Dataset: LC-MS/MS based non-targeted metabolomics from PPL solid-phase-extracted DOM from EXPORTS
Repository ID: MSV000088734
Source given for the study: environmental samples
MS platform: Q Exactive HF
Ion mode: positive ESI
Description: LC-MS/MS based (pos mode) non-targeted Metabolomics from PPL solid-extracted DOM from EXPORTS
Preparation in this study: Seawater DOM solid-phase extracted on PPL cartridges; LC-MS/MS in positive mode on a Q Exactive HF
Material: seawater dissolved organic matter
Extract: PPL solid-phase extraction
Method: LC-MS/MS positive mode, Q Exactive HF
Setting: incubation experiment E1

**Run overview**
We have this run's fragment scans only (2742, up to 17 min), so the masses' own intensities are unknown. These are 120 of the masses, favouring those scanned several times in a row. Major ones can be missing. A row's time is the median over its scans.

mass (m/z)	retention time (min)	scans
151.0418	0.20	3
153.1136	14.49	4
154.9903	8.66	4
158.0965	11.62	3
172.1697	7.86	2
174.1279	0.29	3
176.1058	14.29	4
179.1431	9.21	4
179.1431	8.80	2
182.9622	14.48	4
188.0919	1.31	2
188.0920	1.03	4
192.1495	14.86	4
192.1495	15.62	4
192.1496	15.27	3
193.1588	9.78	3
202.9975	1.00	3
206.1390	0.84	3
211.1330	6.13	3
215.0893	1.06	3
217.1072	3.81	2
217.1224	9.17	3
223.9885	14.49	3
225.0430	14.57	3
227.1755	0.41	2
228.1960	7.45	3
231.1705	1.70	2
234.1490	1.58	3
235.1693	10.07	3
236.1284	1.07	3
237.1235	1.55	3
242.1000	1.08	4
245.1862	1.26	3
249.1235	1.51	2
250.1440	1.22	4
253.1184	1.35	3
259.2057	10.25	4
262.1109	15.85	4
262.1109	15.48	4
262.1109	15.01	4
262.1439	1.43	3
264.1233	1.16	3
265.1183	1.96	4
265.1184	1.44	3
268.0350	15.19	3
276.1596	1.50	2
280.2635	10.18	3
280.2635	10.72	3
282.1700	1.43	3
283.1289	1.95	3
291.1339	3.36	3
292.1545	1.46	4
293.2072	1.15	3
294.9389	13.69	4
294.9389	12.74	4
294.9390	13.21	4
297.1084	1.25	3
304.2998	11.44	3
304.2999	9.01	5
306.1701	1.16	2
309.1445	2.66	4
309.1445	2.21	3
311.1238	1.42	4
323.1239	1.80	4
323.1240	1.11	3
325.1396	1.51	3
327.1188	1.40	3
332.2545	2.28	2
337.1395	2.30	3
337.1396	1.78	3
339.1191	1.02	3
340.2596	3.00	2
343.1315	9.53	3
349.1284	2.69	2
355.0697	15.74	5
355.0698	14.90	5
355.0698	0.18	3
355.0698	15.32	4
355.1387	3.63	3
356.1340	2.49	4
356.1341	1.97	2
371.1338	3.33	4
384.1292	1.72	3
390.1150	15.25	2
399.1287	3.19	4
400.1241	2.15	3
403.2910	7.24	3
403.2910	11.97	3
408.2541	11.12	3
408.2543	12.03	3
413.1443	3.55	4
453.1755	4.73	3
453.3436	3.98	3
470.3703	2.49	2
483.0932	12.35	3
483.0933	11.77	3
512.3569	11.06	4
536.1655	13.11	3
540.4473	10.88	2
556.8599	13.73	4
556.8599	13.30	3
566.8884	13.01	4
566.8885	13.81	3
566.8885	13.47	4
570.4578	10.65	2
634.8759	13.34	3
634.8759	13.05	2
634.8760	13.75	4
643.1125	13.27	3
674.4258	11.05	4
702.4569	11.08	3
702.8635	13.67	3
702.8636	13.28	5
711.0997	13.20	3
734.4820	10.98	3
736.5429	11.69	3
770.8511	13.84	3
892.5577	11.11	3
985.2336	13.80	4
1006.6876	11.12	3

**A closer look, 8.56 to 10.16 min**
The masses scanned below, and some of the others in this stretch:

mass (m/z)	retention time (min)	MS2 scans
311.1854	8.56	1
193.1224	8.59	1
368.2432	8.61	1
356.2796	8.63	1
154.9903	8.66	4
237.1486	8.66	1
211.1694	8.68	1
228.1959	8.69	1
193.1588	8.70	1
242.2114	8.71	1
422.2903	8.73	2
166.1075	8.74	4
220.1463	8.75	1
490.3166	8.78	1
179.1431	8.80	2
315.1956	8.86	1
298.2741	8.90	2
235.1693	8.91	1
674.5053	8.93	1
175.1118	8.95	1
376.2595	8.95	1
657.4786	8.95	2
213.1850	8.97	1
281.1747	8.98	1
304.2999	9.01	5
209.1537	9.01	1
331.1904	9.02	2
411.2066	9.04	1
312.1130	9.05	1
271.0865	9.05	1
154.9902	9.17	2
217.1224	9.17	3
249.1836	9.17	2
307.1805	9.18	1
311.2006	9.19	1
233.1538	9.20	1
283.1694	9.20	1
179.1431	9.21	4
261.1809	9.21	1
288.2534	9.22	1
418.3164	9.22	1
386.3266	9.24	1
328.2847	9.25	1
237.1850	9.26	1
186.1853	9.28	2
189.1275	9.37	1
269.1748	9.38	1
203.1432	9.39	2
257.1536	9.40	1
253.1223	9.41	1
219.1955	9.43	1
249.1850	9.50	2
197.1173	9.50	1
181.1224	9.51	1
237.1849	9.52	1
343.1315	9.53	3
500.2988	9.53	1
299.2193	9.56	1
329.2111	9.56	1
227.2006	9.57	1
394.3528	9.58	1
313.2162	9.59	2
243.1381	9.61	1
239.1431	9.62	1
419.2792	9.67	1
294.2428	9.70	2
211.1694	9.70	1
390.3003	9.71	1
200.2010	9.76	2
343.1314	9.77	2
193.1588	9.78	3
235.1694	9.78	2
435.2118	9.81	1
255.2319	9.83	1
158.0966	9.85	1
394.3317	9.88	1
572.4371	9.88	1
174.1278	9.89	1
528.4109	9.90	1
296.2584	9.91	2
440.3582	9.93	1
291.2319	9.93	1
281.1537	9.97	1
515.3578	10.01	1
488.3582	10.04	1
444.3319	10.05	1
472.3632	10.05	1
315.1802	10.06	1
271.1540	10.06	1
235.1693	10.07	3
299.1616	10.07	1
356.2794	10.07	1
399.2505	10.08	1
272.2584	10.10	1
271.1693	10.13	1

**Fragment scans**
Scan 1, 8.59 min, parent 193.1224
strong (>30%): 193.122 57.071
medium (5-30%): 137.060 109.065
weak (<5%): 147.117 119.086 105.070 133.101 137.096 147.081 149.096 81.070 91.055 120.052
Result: Likely formula C12H16O2 ([M+H]+, ion C12H17O2+). Likely class: Benzene and substituted derivatives.
Annotated peaks:
- 193.122 = C12H17O2+ (precursor)
- 137.060 = C8H9O2+ (loss of C4H8)
- 109.065 = C7H9O+ (loss of C5H8O)
- 57.071 = C4H9+
Ranked candidates for C12H16O2 [M+H]+:
- 3-tert-butyl-4-methoxybenzaldehyde, COc1ccc(C=O)cc1C(C)(C)C, p=10%
- 5-tert-butyl-2-methoxybenzaldehyde, COc1ccc(C(C)(C)C)cc1C=O, p=5%
- something else, p=85%

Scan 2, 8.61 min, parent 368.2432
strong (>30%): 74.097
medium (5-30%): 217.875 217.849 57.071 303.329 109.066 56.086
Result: Ion formula C20H34NO5+; adduct and structure open.
Annotated peaks:
- 109.066 = C7H9O+
- 57.071 = C4H9+

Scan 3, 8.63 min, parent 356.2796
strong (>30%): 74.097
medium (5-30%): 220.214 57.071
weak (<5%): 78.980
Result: Ion formula C20H38NO4+; adduct and structure open.
Annotated peaks:
- 57.071 = C4H9+

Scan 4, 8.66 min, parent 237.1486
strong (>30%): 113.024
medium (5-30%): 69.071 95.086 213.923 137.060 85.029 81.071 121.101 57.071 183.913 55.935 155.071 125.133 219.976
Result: Ion formula C14H21O3+; adduct and structure open.
Annotated peaks:
- 155.071 = C8H11O3+ (loss of C6H10)
- 137.060 = C8H9O2+
- 125.133 = C9H17+
- 121.101 = C9H13+
- 113.024 = C5H5O3+
- 95.086 = C7H11+
- 85.029 = C4H5O2+
- 81.071 = C6H9+
- 69.071 = C5H9+
- 57.071 = C4H9+

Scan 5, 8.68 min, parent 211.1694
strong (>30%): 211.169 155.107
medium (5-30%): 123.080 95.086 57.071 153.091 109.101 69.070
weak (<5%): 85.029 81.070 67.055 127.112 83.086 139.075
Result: Ion formula C13H23O2+; adduct and structure open.
Annotated peaks:
- 211.169 = C13H23O2+ (precursor)
- 155.107 = C9H15O2+ (loss of C4H8)
- 153.091 = C9H13O2+ (loss of C4H10)
- 139.075 = C8H11O2+ (loss of C5H12)
- 127.112 = C8H15O+ (loss of C5H8O)
- 123.080 = C8H11O+ (loss of C5H12O)
- 109.101 = C8H13+
- 95.086 = C7H11+
- 85.029 = C4H5O2+
- 83.086 = C6H11+
- 81.070 = C6H9+
- 69.070 = C5H9+
- 67.055 = C5H7+
- 57.071 = C4H9+

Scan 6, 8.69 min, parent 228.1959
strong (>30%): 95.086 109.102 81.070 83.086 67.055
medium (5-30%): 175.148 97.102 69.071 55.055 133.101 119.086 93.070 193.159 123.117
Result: Ion formula C13H26NO2+; adduct and structure open. Likely class: Fatty Acyls.
Annotated peaks:
- 193.159 = C13H21O+ (loss of H2O + NH3)
- 175.148 = C13H19+ (loss of 2 H2O + NH3)
- 133.101 = C10H13+
- 123.117 = C9H15+
- 119.086 = C9H11+
- 109.102 = C8H13+
- 97.102 = C7H13+
- 95.086 = C7H11+
- 93.070 = C7H9+
- 83.086 = C6H11+
- 81.070 = C6H9+
- 69.071 = C5H9+
- 67.055 = C5H7+
- 55.055 = C4H7+

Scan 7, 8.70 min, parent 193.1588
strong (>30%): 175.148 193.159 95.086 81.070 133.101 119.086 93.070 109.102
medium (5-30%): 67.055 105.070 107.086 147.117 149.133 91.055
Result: Level 3: related to the [M+H-2H2O]+ ion of 12-Hydroxy lauric acid, O=C(O)CCCCCCCCCCCO, with +C (+12.0000 Da). 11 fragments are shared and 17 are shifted. Ion formula C13H21O+.
Annotated peaks:
- 193.159 = C13H21O+ (precursor)
- 175.148 = C13H19+ (loss of H2O)
- 149.133 = C11H17+ (loss of C2H4O)
- 147.117 = C11H15+ (loss of C2H6O)
- 133.101 = C10H13+ (loss of C3H8O)
- 119.086 = C9H11+ (loss of C4H10O)
- 109.102 = C8H13+ (loss of C5H8O)
- 107.086 = C8H11+ (loss of C5H10O)
- 105.070 = C8H9+ (loss of C5H12O)
- 95.086 = C7H11+ (loss of C6H10O)
- 93.070 = C7H9+
- 91.055 = C7H7+
- 81.070 = C6H9+
- 67.055 = C5H7+

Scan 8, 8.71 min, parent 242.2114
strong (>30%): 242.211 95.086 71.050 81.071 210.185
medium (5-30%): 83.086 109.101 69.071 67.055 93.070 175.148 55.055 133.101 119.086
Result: Ion formula C14H28NO2+; adduct and structure open.
Annotated peaks:
- 242.211 = C14H28NO2+ (precursor)
- 210.185 = C13H24NO+ (loss of CH4O)
- 175.148 = C13H19+
- 133.101 = C10H13+
- 119.086 = C9H11+
- 109.101 = C8H13+
- 95.086 = C7H11+
- 93.070 = C7H9+
- 83.086 = C6H11+
- 81.071 = C6H9+
- 71.050 = C4H7O+
- 69.071 = C5H9+
- 67.055 = C5H7+
- 55.055 = C4H7+

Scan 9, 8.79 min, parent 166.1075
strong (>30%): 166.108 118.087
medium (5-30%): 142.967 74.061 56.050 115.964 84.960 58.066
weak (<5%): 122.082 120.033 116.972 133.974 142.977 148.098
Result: Ion formula C6H16NO4+; adduct and structure open.
Annotated peaks:
- 166.108 = C6H16NO4+ (precursor)
- 122.082 = C4H12NO3+ (loss of C2H4O)
- 118.087 = C5H12NO2+ (loss of CH4O2)
- 74.061 = C3H8NO+ (loss of C3H8O3)
- 58.066 = C3H8N+
- 56.050 = C3H6N+
Ranked candidates for C6H15NO4 [M+H]+:
- 2-hydroxy-N,N-bis(2-hydroxyethyl)ethanamine oxide, [O-][N+](CCO)(CCO)CCO, p=48%
- something else, p=52%

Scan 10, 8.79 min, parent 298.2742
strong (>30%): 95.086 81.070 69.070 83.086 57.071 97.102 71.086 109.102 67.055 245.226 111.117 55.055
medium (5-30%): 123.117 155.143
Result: Ion formula C18H36NO2+; adduct and structure open.
Annotated peaks:
- 245.226 = C18H29+ (loss of 2 H2O + NH3)
- 155.143 = C10H19O+
- 123.117 = C9H15+
- 111.117 = C8H15+
- 109.102 = C8H13+
- 97.102 = C7H13+
- 95.086 = C7H11+
- 83.086 = C6H11+
- 81.070 = C6H9+
- 71.086 = C5H11+
- 69.070 = C5H9+
- 67.055 = C5H7+
- 57.071 = C4H9+
- 55.055 = C4H7+

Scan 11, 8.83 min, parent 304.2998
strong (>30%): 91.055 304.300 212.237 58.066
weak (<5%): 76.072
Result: Benzododecinium, CCCCCCCCCCCC[N+](C)(C)Cc1ccccc1 or a close isomer (C21H38N, [M]+). Likely class: Benzene and substituted derivatives.
Annotated peaks:
- 304.300 = C21H38N+ (precursor)
- 212.237 = C14H30N+ (loss of C7H8)
- 91.055 = C7H7+
- 58.066 = C3H8N+

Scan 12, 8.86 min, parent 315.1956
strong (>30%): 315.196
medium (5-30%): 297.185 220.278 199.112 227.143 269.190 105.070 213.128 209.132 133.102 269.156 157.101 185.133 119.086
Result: Ion formula C20H27O3+; adduct and structure open.
Annotated peaks:
- 315.196 = C20H27O3+ (precursor)
- 297.185 = C20H25O2+ (loss of H2O)
- 213.128 = C15H17O+
- 209.132 = C16H17+
- 199.112 = C14H15O+
- 185.133 = C14H17+
- 157.101 = C12H13+
- 133.102 = C10H13+
- 119.086 = C9H11+
- 105.070 = C8H9+

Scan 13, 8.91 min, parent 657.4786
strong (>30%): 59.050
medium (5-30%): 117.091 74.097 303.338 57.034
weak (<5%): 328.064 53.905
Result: [M+H]+ of C33H68O12: PPG (11), CC(O)COC(C)COC(C)COC(C)COC(C)COC(C)COC(C)COC(C)COC(C)COC(C)COC(C)CO.
Annotated peaks:
- 117.091 = C6H13O2+
- 59.050 = C3H7O+
- 57.034 = C3H5O+
Ranked candidates for C33H68O12 [M+H]+:
- PPG (11), CC(O)COC(C)COC(C)COC(C)COC(C)COC(C)COC(C)COC(C)COC(C)COC(C)COC(C)CO, p=96%
- something else, p=4%

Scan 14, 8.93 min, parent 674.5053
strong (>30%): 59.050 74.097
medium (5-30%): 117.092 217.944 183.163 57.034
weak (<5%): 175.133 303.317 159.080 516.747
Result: Appears at about the same time as scan 13, and together they fit one molecule, C33H68O12, as [M+H]+ there and [M+NH4]+ here. So this ion is probably C33H72NO12+.
Annotated peaks:
- 175.133 = C9H19O3+
- 117.092 = C6H13O2+
- 59.050 = C3H7O+
- 57.034 = C3H5O+

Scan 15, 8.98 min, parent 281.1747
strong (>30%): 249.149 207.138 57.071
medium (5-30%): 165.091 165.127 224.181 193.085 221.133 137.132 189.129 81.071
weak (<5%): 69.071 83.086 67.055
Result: Ion formula C16H25O4+; adduct and structure open.
Annotated peaks:
- 249.149 = C15H21O3+ (loss of CH4O)
- 207.138 = C13H19O2+ (loss of C3H6O2)
- 165.127 = C11H17O+
- 165.091 = C10H13O2+
- 137.132 = C10H17+
- 83.086 = C6H11+
- 81.071 = C6H9+
- 69.071 = C5H9+
- 67.055 = C5H7+
- 57.071 = C4H9+

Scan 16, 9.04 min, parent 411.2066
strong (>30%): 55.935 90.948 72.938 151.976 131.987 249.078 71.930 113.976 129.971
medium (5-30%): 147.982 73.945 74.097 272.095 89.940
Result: Small ions: 74.097 C4H12N+.

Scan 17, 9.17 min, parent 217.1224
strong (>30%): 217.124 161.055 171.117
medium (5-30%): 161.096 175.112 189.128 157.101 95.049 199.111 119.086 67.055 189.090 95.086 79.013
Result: Ion formula C14H17O2+; adduct and structure open.
Annotated peaks:
- 217.124 = C14H17O2+ (precursor)
- 189.128 = C13H17O+ (loss of CO)
- 175.112 = C12H15O+ (loss of C2H2O)
- 171.117 = C13H15+ (loss of CH2O2)
- 161.096 = C11H13O+ (loss of C3H4O)
- 157.101 = C12H13+ (loss of C2H4O2)
- 119.086 = C9H11+ (loss of C5H6O2)
- 95.086 = C7H11+
- 95.049 = C6H7O+
- 67.055 = C5H7+

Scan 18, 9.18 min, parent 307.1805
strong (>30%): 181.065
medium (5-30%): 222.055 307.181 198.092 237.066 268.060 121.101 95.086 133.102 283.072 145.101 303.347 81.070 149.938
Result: Ion formula C20H23N2O+; adduct and structure open.
Annotated peaks:
- 307.181 = C20H23N2O+ (precursor)
- 198.092 = C13H12NO+
- 181.065 = C13H9O+
- 145.101 = C11H13+
- 133.102 = C10H13+
- 121.101 = C9H13+
- 95.086 = C7H11+
- 81.070 = C6H9+

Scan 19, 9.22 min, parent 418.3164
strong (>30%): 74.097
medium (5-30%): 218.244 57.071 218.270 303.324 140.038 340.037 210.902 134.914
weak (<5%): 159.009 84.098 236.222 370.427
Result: Ion formula C22H44NO6+; adduct and structure open. This ion alone may not settle the call.
Annotated peaks:
- 74.097 = C4H12N+
- 57.071 = C4H9+

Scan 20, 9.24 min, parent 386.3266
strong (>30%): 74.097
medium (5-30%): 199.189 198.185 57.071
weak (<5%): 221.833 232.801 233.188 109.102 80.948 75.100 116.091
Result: Ion formula probably C22H44NO4+.
Annotated peaks:
- 198.185 = C12H24NO+
- 74.097 = C4H12N+
- 57.071 = C4H9+

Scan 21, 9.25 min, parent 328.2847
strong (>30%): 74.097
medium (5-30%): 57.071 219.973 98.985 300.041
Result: Ion formula C19H38NO3+; adduct and structure open.
Annotated peaks:
- 74.097 = C4H12N+
- 57.071 = C4H9+

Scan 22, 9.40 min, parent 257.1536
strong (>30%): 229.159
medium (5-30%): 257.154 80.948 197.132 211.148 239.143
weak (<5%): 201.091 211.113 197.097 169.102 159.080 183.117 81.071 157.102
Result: Ion formula C17H21O2+; adduct and structure open.
Annotated peaks:
- 257.154 = C17H21O2+ (precursor)
- 239.143 = C17H19O+ (loss of H2O)
- 229.159 = C16H21O+ (loss of CO)
- 211.148 = C16H19+ (loss of CH2O2)
- 211.113 = C15H15O+ (loss of C2H6O)
- 201.091 = C13H13O2+ (loss of C4H8)
- 197.132 = C15H17+ (loss of C2H4O2)
- 197.097 = C14H13O+ (loss of C3H8O)
- 169.102 = C13H13+ (loss of C4H8O2)
- 159.080 = C11H11O+ (loss of C6H10O)

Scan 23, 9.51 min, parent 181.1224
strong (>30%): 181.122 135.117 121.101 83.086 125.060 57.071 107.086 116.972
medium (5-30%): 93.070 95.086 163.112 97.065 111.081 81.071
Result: Likely formula C11H16O2 ([M+H]+, ion C11H17O2+).
Annotated peaks:
- 181.122 = C11H17O2+ (precursor)
- 163.112 = C11H15O+ (loss of H2O)
- 135.117 = C10H15+ (loss of CH2O2)
- 125.060 = C7H9O2+ (loss of C4H8)
- 121.101 = C9H13+ (loss of C2H4O2)
- 111.081 = C7H11O+ (loss of C4H6O)
- 107.086 = C8H11+ (loss of C3H6O2)
- 97.065 = C6H9O+ (loss of C5H8O)
- 95.086 = C7H11+ (loss of C4H6O2)
- 93.070 = C7H9+ (loss of C4H8O2)
- 83.086 = C6H11+ (loss of C5H6O2)
- 81.071 = C6H9+
- 57.071 = C4H9+

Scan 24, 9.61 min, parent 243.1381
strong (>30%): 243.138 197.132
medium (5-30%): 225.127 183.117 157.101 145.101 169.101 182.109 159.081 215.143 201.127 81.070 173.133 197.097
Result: Ion formula C16H19O2+; adduct and structure open.
Annotated peaks:
- 243.138 = C16H19O2+ (precursor)
- 225.127 = C16H17O+ (loss of H2O)
- 215.143 = C15H19O+ (loss of CO)
- 201.127 = C14H17O+ (loss of C2H2O)
- 197.132 = C15H17+ (loss of CH2O2)
- 197.097 = C14H13O+ (loss of C2H6O)
- 183.117 = C14H15+ (loss of C2H4O2)
- 182.109 = C14H14+•
- 173.133 = C13H17+ (loss of C3H2O2)
- 169.101 = C13H13+ (loss of C3H6O2)
- 159.081 = C11H11O+ (loss of C5H8O)
- 157.101 = C12H13+ (loss of C4H6O2)
- 145.101 = C11H13+ (loss of C5H6O2)
- 81.070 = C6H9+

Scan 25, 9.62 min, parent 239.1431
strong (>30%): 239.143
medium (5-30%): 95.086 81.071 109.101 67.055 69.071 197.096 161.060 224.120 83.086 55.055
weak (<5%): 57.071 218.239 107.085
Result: Ion formula C17H19O+; adduct and structure open.
Annotated peaks:
- 239.143 = C17H19O+ (precursor)
- 224.120 = C16H16O+•
- 197.096 = C14H13O+ (loss of C3H6)
- 109.101 = C8H13+
- 107.085 = C8H11+
- 95.086 = C7H11+
- 83.086 = C6H11+
- 81.071 = C6H9+
- 69.071 = C5H9+
- 67.055 = C5H7+
- 57.071 = C4H9+
- 55.055 = C4H7+

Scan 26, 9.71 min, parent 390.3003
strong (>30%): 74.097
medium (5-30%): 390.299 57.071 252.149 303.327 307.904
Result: Likely formula C24H39NO3 ([M+H]+, ion C24H40NO3+).
Annotated peaks:
- 390.299 = C24H40NO3+ (precursor)
- 74.097 = C4H12N+
- 57.071 = C4H9+

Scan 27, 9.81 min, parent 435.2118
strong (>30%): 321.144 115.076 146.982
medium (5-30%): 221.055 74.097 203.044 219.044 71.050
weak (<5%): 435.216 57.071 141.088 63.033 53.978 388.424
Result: Likely formula C18H37O8P ([M+Na]+, ion C18H37NaO8P+). Likely class: Organic phosphoric acids and derivatives.
Annotated peaks:
- 435.216 = C18H37NaO8P+ (precursor)
- 221.055 = C6H15NaO5P+
- 203.044 = C6H13NaO4P+
- 146.982 = C2H5NaO4P+
- 115.076 = C6H11O2+
- 71.050 = C4H7O+
Ranked candidates for C18H37O8P [M+Na]+:
- bis(2-butoxyethyl) 2-(4-oxobutoxy)ethyl phosphate, CCCCOCCOP(=O)(OCCOCCCC)OCCOCCCC=O, p=11%
- CCCCOCCOP(=O)(OCCOCCCC)OCCOC(=O)CCC (in silico), p=8%
- CCCCOCCOP(=O)(OCCOCCCC)OCCOC(=O)C(C)C (in silico), p=3%
- something else, p=78%

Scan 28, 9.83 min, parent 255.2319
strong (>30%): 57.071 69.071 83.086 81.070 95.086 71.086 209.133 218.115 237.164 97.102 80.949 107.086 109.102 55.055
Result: Ion formula C16H31O2+; adduct and structure open. Likely class: Fatty Acyls.
Annotated peaks:
- 109.102 = C8H13+
- 107.086 = C8H11+
- 97.102 = C7H13+
- 95.086 = C7H11+
- 83.086 = C6H11+
- 81.070 = C6H9+
- 71.086 = C5H11+
- 69.071 = C5H9+
- 57.071 = C4H9+
- 55.055 = C4H7+

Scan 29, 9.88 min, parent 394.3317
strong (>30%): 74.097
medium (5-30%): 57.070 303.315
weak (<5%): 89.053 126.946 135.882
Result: Ion formula C24H44NO3+; adduct and structure open.
Annotated peaks:
- 74.097 = C4H12N+
- 57.070 = C4H9+

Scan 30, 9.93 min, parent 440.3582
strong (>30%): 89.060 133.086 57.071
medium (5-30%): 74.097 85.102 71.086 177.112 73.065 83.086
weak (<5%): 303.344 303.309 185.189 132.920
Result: Ion formula C22H50NO7+; adduct and structure open. Likely class: Organooxygen compounds.
Annotated peaks:
- 177.112 = C8H17O4+
- 133.086 = C6H13O3+
- 89.060 = C4H9O2+
- 85.102 = C6H13+
- 83.086 = C6H11+
- 73.065 = C4H9O+
- 71.086 = C5H11+
- 57.071 = C4H9+

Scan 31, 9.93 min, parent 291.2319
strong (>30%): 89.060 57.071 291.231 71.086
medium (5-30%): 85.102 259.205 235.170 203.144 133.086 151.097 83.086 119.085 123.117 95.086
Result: Ion formula C19H31O2+; adduct and structure open.
Annotated peaks:
- 291.231 = C19H31O2+ (precursor)
- 235.170 = C15H23O2+ (loss of C4H8)
- 203.144 = C14H19O+ (loss of C5H12O)
- 123.117 = C9H15+
- 119.085 = C9H11+
- 95.086 = C7H11+
- 85.102 = C6H13+
- 83.086 = C6H11+
- 71.086 = C5H11+
- 57.071 = C4H9+

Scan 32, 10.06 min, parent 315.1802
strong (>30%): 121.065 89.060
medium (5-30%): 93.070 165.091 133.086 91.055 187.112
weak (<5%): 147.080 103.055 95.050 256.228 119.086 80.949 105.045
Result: Ion formula C16H27O6+; adduct and structure open. Likely class: Phenol ethers. Possibly formed in the source.
Annotated peaks:
- 187.112 = C13H15O+
- 165.091 = C10H13O2+
- 147.080 = C10H11O+
- 133.086 = C6H13O3+
- 121.065 = C8H9O+
- 103.055 = C8H7+
- 93.070 = C7H9+
- 91.055 = C7H7+
- 89.060 = C4H9O2+

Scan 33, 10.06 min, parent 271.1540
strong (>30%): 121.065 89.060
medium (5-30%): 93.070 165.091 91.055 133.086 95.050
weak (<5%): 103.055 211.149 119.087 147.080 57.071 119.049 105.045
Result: Ion formula C14H23O5+; adduct and structure open. Likely class: Phenol ethers. Possibly formed in the source.
Annotated peaks:
- 165.091 = C10H13O2+
- 133.086 = C6H13O3+
- 121.065 = C8H9O+
- 103.055 = C8H7+
- 95.050 = C6H7O+
- 93.070 = C7H9+
- 91.055 = C7H7+
- 89.060 = C4H9O2+

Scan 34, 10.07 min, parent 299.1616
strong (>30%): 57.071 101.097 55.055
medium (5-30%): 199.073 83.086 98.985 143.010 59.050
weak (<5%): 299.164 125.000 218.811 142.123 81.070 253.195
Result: Neutral formula C12H27O6P ([M+H]+); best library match Bis(2-butoxyethyl) hydrogen phosphate, SMILES CCCCOCCOP(=O)(O)OCCOCCCC.
Annotated peaks:
- 299.164 = C12H28O6P+ (precursor)
- 199.073 = C6H16O5P+ from *OP(=O)(O)OCCOCCCC
- 143.010 = C2H8O5P+
- 101.097 = C6H13O+ from *CCOCCCC
- 98.985 = H4O4P+
- 83.086 = C6H11+
- 59.050 = C3H7O+
- 57.071 = C4H9+ from *CCCC
- 55.055 = C4H7+

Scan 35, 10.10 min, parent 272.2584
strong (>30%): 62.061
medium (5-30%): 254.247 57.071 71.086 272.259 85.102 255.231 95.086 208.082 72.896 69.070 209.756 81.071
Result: Lipid: NAE 14:0 (C16H33NO2, [M+H]+).
Annotated peaks:
- 272.259 = C16H34NO2+ (precursor)
- 95.086 = C7H11+
- 85.102 = C6H13+
- 81.071 = C6H9+
- 71.086 = C5H11+
- 69.070 = C5H9+
- 62.061 = C2H8NO+
- 57.071 = C4H9+

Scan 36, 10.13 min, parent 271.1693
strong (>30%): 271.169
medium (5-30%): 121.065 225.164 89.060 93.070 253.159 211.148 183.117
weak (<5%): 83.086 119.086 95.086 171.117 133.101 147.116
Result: Ion formula C18H23O2+; adduct and structure open.
Annotated peaks:
- 271.169 = C18H23O2+ (precursor)
- 253.159 = C18H21O+ (loss of H2O)
- 225.164 = C17H21+ (loss of CH2O2)
- 211.148 = C16H19+ (loss of C2H4O2)
- 183.117 = C14H15+ (loss of C4H8O2)
- 171.117 = C13H15+
- 147.116 = C11H15+
- 133.101 = C10H13+
- 121.065 = C8H9O+
- 119.086 = C9H11+
- 95.086 = C7H11+
- 93.070 = C7H9+
- 83.086 = C6H11+

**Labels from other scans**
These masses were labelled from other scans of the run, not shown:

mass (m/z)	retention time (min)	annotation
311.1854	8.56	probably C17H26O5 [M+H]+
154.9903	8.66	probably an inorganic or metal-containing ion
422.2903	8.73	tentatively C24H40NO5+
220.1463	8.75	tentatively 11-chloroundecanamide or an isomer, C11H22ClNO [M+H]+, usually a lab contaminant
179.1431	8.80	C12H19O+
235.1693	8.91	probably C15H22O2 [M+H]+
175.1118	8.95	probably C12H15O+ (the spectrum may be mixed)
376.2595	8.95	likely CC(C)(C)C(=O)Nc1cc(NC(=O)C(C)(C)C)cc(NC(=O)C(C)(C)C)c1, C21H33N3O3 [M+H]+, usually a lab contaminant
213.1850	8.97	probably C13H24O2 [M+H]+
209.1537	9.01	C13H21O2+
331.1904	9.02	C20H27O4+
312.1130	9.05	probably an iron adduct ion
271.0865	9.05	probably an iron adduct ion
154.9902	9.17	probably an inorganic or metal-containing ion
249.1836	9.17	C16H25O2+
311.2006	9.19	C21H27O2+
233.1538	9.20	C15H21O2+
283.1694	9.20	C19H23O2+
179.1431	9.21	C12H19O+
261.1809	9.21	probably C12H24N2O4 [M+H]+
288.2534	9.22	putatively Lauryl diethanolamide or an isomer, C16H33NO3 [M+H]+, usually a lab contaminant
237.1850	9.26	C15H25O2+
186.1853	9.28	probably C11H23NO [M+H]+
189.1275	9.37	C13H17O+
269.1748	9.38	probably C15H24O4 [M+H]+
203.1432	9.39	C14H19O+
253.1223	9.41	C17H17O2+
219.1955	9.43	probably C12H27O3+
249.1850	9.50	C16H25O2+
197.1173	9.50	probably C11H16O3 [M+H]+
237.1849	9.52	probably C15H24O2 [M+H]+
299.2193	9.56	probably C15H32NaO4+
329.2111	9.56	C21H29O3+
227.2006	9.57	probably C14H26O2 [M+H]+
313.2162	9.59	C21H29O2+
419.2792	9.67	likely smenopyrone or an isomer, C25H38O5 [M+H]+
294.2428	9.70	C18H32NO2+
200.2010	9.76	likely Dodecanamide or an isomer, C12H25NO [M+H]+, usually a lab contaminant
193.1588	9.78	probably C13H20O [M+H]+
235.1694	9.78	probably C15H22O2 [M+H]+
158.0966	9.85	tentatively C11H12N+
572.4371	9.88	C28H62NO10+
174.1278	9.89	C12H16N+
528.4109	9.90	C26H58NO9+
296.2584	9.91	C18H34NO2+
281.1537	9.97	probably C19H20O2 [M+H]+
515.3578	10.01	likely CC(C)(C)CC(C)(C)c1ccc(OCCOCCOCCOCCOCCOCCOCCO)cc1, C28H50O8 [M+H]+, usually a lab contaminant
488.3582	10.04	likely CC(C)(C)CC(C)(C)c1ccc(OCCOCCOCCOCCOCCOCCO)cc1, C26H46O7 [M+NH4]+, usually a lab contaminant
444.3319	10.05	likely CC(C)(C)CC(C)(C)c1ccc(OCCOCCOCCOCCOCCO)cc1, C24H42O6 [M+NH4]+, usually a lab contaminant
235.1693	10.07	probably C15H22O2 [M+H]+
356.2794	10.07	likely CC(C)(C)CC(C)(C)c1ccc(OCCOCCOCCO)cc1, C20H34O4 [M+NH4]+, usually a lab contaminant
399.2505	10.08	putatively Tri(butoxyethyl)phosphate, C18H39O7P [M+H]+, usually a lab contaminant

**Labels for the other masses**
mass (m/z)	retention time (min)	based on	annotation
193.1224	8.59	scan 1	probably C12H16O2 [M+H]+
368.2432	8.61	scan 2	C20H34NO5+
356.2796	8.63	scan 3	C20H38NO4+
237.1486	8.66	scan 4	C14H21O3+
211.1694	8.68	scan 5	C13H23O2+
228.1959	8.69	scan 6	C13H26NO2+
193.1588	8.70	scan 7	C13H21O+
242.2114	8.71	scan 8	C14H28NO2+
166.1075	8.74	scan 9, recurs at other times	C6H16NO4+ (perhaps background, or a peak's tail)
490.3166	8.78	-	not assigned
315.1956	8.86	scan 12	C20H27O3+
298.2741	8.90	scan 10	C18H36NO2+
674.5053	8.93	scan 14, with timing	probably [M+NH4]+ of the molecule that gives 657.4786 (PPG (11)), usually a lab contaminant
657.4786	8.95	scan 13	PPG (11), C33H68O12 [M+H]+, usually a lab contaminant
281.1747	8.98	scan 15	C16H25O4+
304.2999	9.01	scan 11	Benzododecinium or an isomer, C21H38N [M]+, usually a lab contaminant
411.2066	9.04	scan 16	not assigned
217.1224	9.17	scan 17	C14H17O2+
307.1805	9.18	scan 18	C20H23N2O+
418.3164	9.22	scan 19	probably C22H44NO6+
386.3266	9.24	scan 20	tentatively C22H44NO4+
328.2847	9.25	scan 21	C19H38NO3+
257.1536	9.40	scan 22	C17H21O2+
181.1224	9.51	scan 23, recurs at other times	probably C11H16O2 [M+H]+ (perhaps background, or a peak's tail)
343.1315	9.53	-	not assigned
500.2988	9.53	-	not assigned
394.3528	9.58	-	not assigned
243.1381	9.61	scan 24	C16H19O2+
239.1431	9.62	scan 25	C17H19O+
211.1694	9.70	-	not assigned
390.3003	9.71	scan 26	probably C24H39NO3 [M+H]+
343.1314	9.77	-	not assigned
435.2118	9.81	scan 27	probably C18H37O8P [M+Na]+
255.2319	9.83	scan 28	C16H31O2+
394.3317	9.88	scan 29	C24H44NO3+
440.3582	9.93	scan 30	C22H50NO7+
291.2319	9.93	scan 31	C19H31O2+
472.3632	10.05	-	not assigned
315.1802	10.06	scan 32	C16H27O6+
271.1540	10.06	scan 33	C14H23O5+
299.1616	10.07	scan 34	putatively Bis(2-butoxyethyl) hydrogen phosphate, C12H27O6P [M+H]+, usually a lab contaminant
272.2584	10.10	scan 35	NAE 14:0, C16H33NO2 [M+H]+
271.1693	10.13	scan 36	C18H23O2+

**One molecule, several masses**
- At 8.95 min, 2 masses probably come from one molecule, PPG (11) (C33H68O12), usually a lab contaminant: 657.4786 [M+H]+ and 674.5053 [M+NH4]+.